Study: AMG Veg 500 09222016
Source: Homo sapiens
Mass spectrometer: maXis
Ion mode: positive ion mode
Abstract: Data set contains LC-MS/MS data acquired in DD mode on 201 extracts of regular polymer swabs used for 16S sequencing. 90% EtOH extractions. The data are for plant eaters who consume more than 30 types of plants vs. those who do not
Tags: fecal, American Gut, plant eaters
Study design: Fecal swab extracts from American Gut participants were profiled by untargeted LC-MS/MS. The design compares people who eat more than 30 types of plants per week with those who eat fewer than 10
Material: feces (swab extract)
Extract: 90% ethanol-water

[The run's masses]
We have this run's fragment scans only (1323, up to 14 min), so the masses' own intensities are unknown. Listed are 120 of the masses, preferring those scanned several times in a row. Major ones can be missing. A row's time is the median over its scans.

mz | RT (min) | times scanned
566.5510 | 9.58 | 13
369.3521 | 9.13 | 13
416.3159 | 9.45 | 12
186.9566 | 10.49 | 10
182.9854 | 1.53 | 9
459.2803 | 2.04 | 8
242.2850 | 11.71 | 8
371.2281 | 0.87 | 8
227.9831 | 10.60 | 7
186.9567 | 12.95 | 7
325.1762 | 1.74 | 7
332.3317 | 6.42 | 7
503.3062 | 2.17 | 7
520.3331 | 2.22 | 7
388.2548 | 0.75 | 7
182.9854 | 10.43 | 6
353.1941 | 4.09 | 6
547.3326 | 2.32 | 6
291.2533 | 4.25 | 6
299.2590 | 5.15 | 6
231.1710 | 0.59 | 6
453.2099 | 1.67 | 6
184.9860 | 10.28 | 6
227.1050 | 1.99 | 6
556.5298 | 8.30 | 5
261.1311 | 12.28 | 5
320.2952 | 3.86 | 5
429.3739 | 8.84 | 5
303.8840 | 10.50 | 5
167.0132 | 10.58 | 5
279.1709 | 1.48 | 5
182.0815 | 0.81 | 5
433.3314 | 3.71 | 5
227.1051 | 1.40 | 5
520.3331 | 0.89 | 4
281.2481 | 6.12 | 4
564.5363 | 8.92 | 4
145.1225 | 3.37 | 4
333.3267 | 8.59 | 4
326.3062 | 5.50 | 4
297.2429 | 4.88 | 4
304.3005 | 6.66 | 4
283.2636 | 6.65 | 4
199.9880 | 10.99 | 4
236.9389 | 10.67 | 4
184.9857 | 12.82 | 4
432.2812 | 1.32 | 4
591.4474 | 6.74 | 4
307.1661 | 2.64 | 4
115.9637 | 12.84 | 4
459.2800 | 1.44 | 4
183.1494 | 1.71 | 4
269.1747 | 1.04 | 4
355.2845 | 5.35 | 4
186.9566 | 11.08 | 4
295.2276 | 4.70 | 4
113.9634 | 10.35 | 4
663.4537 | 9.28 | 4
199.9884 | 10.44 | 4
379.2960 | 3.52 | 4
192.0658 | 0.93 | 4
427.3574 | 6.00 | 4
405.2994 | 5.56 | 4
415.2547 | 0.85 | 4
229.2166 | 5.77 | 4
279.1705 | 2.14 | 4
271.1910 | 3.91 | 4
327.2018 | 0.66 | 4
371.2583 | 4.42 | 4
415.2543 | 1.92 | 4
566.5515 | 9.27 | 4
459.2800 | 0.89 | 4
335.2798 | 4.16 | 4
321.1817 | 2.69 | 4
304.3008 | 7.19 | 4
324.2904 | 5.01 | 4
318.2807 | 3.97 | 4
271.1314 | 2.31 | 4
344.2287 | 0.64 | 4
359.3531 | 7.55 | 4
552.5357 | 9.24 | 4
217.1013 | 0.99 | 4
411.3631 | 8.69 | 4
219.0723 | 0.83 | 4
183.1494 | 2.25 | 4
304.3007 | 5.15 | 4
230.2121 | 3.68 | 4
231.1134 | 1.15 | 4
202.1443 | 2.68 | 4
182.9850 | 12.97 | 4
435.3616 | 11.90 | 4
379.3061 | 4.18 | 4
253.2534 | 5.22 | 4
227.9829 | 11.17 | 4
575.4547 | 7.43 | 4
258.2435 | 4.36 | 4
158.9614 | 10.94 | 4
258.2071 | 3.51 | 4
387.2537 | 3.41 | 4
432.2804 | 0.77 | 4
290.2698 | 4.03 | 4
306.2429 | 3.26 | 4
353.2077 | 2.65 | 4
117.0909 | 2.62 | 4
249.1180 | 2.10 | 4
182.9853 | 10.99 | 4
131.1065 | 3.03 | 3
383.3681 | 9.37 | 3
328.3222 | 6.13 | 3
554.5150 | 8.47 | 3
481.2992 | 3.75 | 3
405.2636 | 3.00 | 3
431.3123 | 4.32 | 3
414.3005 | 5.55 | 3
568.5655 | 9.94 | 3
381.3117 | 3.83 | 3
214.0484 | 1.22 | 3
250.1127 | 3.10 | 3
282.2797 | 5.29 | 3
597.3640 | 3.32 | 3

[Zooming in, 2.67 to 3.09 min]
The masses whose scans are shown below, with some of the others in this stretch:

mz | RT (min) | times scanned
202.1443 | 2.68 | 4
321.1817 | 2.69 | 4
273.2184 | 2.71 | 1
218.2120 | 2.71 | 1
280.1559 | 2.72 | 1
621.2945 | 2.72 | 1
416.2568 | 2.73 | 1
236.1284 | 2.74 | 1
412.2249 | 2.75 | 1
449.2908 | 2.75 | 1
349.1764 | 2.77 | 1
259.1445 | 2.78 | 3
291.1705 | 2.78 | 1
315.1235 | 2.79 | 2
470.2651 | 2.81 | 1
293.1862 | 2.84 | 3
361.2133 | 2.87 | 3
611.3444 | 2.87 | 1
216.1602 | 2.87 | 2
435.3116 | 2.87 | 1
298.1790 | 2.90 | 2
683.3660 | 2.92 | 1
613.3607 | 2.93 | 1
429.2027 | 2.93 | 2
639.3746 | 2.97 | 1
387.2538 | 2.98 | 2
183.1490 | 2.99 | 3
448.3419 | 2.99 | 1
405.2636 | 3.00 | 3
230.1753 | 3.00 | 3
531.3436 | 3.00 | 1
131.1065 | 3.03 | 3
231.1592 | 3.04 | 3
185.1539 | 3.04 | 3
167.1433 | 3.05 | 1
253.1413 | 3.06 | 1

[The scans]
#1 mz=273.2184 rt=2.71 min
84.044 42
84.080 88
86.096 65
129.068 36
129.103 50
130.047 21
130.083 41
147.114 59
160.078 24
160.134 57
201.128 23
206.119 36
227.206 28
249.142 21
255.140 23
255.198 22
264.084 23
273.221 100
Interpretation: Fragments with one fitting formula: 86.096 C5H12N+, 84.044 C4H6NO+. No formula scored well. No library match.

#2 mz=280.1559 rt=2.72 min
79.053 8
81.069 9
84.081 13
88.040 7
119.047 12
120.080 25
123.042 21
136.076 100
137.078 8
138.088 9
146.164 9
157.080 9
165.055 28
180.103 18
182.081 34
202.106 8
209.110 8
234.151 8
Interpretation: Tentative composition C15H22NO4+. (p = 0.85). Class: Carboxylic acids and derivatives.
Peaks: 202.106 C9H16NO4+ loss of C6H6; 182.081 C9H12NO3+ loss of C6H10O; 165.055 C9H9O3+; 136.076 C8H10NO+; 120.080 C8H10N+; 88.040 C3H6NO2+; 84.081 C5H10N+; 81.069 C6H9+

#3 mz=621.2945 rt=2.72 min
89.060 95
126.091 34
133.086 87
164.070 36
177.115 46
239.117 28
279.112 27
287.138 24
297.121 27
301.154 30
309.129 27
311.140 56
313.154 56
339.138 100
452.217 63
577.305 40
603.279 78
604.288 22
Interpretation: Neutral losses: CO2 to 577.305. Fragments with one fitting formula: 133.086 C6H13O3+, 126.091 C7H12NO+, 89.060 C4H9O2+. No formula scored well. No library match.

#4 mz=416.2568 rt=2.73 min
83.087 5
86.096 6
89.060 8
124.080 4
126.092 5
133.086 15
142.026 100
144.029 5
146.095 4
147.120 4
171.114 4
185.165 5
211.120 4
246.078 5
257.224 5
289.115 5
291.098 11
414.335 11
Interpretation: Fragments with one fitting formula: 89.060 C4H9O2+, 86.096 C5H12N+. No formula scored well. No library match.

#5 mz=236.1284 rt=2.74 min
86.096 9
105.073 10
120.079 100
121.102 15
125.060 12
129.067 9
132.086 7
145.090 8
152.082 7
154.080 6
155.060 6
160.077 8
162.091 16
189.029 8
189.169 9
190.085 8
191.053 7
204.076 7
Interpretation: C13H18NO3+; most likely C13H17NO3 as [M+H]+. No structure assigned.

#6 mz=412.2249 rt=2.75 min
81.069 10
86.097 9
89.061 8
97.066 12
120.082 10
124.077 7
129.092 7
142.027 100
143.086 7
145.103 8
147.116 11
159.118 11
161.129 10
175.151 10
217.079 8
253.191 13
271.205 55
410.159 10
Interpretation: [M+H]+ of C21H34NO5P; a weak lead is CC12CCC3C(CC=C4CC(OP(=O)(O)OCCN)CCC43C)C1CCC2=O or something close to it. (p = 0.64). Class: Steroids and steroid derivatives.
Candidates for C21H34NO5P [M+H]+, with the chance of each: CC12CCC3C(CC=C4CC(OP(=O)(O)OCCN)CCC43C)C1CCC2=O: 0.23; none of these: 0.77
Peaks: 271.205 C19H27O+; 147.116 C11H15+; 143.086 C11H11+; 142.027 C2H9NO4P+; 129.092 C7H13O2+; 81.069 C6H9+

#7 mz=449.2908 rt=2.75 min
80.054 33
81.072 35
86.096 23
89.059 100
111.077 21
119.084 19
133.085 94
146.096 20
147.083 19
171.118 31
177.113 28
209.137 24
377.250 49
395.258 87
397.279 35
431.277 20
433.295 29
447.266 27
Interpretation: Neutral losses: 3 H2O to 395.258. Fragments with one fitting formula: 146.096 C10H12N+, 86.096 C5H12N+. No formula scored well. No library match.

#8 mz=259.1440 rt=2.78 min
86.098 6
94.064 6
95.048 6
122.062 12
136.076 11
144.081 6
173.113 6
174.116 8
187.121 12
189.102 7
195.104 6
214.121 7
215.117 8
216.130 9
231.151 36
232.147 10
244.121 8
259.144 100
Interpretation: Tentative composition C15H19N2O2+. A better scan would help confirm this.

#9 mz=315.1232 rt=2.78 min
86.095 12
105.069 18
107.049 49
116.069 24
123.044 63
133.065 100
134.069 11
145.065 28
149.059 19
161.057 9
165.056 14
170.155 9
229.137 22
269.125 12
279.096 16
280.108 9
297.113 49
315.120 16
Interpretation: Fragments with one fitting formula: 123.044 C7H7O2+, 105.069 C8H9+. No formula scored well. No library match.

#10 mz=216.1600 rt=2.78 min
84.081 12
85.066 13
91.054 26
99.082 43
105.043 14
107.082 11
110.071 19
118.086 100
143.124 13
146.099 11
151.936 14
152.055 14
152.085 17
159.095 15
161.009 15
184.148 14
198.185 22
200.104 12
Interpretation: C11H22NO3+; most likely C11H21NO3 as [M+H]+. No structure assigned.

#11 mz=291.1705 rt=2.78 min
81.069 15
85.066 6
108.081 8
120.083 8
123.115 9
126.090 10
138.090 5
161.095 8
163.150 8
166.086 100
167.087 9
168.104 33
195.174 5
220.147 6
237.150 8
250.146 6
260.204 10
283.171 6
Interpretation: C16H23N2O3+; most likely C16H22N2O3 as [M+H]+. No structure assigned. (p = 0.91).
Peaks: 195.174 C13H23O+ loss of C3N2O2; 166.086 C9H12NO2+; 126.090 C7H12NO+; 108.081 C7H10N+; 81.069 C6H9+

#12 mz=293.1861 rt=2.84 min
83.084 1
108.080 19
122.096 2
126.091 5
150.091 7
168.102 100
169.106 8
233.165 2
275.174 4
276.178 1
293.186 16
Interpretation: The ion is C16H25N2O3+. (p = 0.98).
Peaks: 293.186 precursor; 168.102 C9H14NO2+; 150.091 C9H12NO+; 126.091 C7H12NO+; 108.080 C7H10N+

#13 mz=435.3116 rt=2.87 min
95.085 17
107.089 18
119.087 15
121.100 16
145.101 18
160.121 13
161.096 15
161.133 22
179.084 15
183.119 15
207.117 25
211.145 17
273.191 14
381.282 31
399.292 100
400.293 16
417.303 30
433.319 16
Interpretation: Tentative composition C26H43O5+.

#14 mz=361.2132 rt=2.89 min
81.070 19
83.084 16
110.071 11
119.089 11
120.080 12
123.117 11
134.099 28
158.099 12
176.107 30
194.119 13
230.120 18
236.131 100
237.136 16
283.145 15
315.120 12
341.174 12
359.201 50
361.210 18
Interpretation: Fragments with one fitting formula: 123.117 C9H15+, 120.080 C8H10N+, 110.071 C5H8N3+, 81.070 C6H9+. No formula scored well. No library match.

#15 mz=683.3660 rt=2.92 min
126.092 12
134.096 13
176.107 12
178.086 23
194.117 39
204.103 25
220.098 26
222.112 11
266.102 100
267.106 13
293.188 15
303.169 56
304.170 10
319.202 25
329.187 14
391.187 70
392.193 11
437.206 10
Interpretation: Fragments with one fitting formula: 134.096 C9H12N+, 126.092 C7H12NO+. No formula scored well. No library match.

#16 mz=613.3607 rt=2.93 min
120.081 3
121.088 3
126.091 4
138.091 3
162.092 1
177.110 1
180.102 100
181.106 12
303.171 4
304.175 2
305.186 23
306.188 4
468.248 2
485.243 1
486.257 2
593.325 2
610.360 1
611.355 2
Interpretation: Tentative composition C33H49N4O7+. (p = 0.70). Class: Tetrapyrroles and derivatives.
Peaks: 305.186 C17H25N2O3+; 303.171 C17H23N2O3+; 180.102 C10H14NO2+

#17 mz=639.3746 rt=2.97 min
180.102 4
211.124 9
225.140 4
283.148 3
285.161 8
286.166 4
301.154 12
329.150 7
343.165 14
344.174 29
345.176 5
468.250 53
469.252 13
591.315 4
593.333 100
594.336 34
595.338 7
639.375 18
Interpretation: C35H51N4O7+; most likely C35H50N4O7 as [M+H]+. No structure assigned. (p = 0.91). Class: Tetrapyrroles and derivatives.
Peaks: 593.333 C33H45N4O6+ loss of C2H6O; 591.315 C33H43N4O6+; 344.174 C22H22N3O+; 343.165 C19H23N2O4+; 329.150 C18H21N2O4+; 301.154 C17H21N2O3+

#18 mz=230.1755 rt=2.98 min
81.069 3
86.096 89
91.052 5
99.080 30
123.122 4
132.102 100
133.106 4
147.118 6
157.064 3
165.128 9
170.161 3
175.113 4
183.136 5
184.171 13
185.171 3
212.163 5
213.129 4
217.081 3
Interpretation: C12H24NO3+; most likely C12H23NO3 as [M+H]+. No structure assigned. (p = 0.96). Class: Carboxylic acids and derivatives.
Peaks: 212.163 C12H22NO2+ loss of H2O; 165.128 C11H17O+; 132.102 C6H14NO2+ loss of C6H10O; 99.080 C6H11O+; 86.096 C5H12N+

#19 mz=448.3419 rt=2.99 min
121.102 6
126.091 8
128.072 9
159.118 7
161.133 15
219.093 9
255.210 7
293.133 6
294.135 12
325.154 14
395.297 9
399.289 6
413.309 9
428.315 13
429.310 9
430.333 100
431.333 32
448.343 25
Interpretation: The ion is C27H46NO4+. (p = 0.96). Class: Steroids and steroid derivatives.
Peaks: 448.343 precursor; 430.333 C27H44NO3+ loss of H2O; 399.289 C26H39O3+; 255.210 C19H27+; 161.133 C12H17+; 126.091 C7H12NO+

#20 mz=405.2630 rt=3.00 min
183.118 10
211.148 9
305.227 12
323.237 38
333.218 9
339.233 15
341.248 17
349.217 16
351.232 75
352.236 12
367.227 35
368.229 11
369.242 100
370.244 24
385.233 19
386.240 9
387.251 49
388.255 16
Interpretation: Tentative: 3a-7,12-diketo-cholanic-acid (C24H36O5, [M+H]+), CC(CCC(=O)O)C1CCC2C3C(=O)CC4CC(O)CCC4(C)C3CC(=O)C12C, or a close isomer. Class: Lipids and lipid-like molecules > Steroids and steroid derivatives.
Peaks: 387.251 C24H35O4+ loss of H2O; 369.242 C24H33O3+ loss of 2 H2O; 351.232 C24H31O2+ loss of 3 H2O; 341.248 C23H33O2+ loss of CH2O2 + H2O; 323.237 C23H31O+; 305.227 C23H29+; 211.148 C16H19+

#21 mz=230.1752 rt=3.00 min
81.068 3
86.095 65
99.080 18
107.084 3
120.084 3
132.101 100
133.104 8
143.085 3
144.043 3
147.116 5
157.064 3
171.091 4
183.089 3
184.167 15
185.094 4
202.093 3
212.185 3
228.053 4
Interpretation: C12H24NO3+; most likely C12H23NO3 as [M+H]+. No structure assigned. (p = 0.76). Class: Carboxylic acids and derivatives. A better scan would help confirm this.
Candidates for C12H23NO3 [M+H]+, with the chance of each: 2-(hexanoylamino)-3-methylpentanoic acid, CCCCCC(=O)NC(C(=O)O)C(C)CC (in silico): 0.05; 2-(hexanoylamino)hexanoic acid, CCCCCC(=O)NC(CCCC)C(=O)O: 0.05; 3-methyl-2-(4-methylpentanoylamino)pentanoic acid, CCC(C)C(NC(=O)CCC(C)C)C(=O)O (in silico): 0.03; none of these: 0.87
Peaks: 147.116 C11H15+; 132.101 C6H14NO2+ loss of C6H10O; 99.080 C6H11O+

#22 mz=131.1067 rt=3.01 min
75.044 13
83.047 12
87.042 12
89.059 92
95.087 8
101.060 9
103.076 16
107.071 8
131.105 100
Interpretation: Neutral losses: C2H4 to 103.076, C3H6 to 89.059, C4H8 to 75.044. Fragments with one fitting formula: 101.060 C5H9O2+, 89.059 C4H9O2+, 75.044 C3H7O2+. Candidate ion formulas, none certain: C7H15O2+ 0.43. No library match.

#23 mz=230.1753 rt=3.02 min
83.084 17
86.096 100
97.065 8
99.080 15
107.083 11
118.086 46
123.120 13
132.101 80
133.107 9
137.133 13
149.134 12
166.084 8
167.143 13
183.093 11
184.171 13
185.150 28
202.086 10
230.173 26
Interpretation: C12H24NO3+; most likely C12H23NO3 as [M+H]+. No structure assigned. (p = 0.81). Class: Carboxylic acids and derivatives.
Candidates for C12H23NO3 [M+H]+, with the chance of each: 2-(hexanoylamino)-3-methylpentanoic acid, CCCCCC(=O)NC(C(=O)O)C(C)CC (in silico): 0.06; 2-(hexanoylamino)hexanoic acid, CCCCCC(=O)NC(CCCC)C(=O)O: 0.05; 3-methyl-2-(4-methylpentanoylamino)pentanoic acid, CCC(C)C(NC(=O)CCC(C)C)C(=O)O (in silico): 0.03; none of these: 0.86
Peaks: 230.173 precursor; 167.143 C11H19O+ loss of CH5NO2; 137.133 C10H17+ loss of C2H7NO3; 132.101 C6H14NO2+ loss of C6H10O; 118.086 C5H12NO2+; 99.080 C6H11O+; 97.065 C6H9O+; 86.096 C5H12N+

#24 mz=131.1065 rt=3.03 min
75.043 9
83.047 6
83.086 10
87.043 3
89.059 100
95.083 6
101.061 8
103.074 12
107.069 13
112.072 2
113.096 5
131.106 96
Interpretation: Tentative composition C7H15O2+. This spectrum alone may not be enough to confirm it. (p = 0.74).
Candidates for C7H14O2 [M+H]+, with the chance of each: Heptanoate, CCCCCCC(=O)O: 0.22; 2-methylhexanoic acid, CCCCC(C)C(=O)O: 0.03; 5-methylhexanoic acid, CC(C)CCCC(=O)O: 0.03; CCCC(C)CC(=O)O: 0.03; none of these: 0.69
Peaks: 131.106 precursor; 113.096 C7H13O+ loss of H2O; 101.061 C5H9O2+ loss of C2H6; 83.086 C6H11+ loss of CH4O2

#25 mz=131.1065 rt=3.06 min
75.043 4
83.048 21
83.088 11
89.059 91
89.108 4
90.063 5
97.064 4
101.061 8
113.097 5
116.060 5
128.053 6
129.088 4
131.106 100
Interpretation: Tentative composition C7H15O2+. This spectrum alone may not be enough to confirm it. (p = 0.70).
Candidates for C7H14O2 [M+H]+, with the chance of each: pentyl acetate, CCCCCOC(C)=O: 0.17; Methyl hexanoate, CCCCCC(=O)OC: 0.09; Heptanoate, CCCCCCC(=O)O: 0.06; none of these: 0.68
Peaks: 131.106 precursor; 113.097 C7H13O+ loss of H2O

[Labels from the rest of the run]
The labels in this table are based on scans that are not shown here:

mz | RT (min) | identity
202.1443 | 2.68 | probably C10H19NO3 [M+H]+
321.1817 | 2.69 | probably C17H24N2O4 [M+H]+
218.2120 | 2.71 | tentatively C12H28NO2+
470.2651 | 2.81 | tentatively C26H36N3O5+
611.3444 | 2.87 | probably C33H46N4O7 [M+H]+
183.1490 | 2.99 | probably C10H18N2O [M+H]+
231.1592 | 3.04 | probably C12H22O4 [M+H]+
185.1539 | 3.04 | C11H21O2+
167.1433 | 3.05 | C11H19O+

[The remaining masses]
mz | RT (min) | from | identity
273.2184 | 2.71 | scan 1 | no label
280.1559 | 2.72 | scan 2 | tentatively C15H22NO4+
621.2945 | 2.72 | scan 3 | no label
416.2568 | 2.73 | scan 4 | no label
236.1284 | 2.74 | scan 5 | probably C13H17NO3 [M+H]+
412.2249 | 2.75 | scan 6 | tentatively CC12CCC3C(CC=C4CC(OP(=O)(O)OCCN)CCC43C)C1CCC2=O or an isomer, C21H34NO5P [M+H]+
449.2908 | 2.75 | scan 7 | no label
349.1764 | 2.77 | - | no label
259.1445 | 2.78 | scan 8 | tentatively C15H19N2O2+
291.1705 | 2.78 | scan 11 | probably C16H22N2O3 [M+H]+
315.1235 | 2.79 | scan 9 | no label
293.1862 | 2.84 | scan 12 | C16H25N2O3+
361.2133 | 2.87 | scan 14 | no label
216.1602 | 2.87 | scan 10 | probably C11H21NO3 [M+H]+
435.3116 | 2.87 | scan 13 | tentatively C26H43O5+
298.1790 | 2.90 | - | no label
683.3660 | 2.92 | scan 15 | no label
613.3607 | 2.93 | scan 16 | tentatively C33H49N4O7+
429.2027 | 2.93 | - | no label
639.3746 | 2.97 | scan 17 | probably C35H50N4O7 [M+H]+
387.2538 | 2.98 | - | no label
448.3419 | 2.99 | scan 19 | C27H46NO4+
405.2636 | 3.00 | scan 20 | tentatively 3a-7,12-diketo-cholanic-acid or an isomer, C24H36O5 [M+H]+
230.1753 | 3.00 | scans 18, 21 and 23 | probably C12H23NO3 [M+H]+
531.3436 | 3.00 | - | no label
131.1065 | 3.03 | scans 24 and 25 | tentatively C7H15O2+
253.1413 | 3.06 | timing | probably [M+Na]+ of the molecule that gives 231.1592 (C12H22O4)

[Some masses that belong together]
- At 3.04 min, 2 masses probably come from one molecule, C12H22O4: 231.1592 [M+H]+ and 253.1413 [M+Na]+.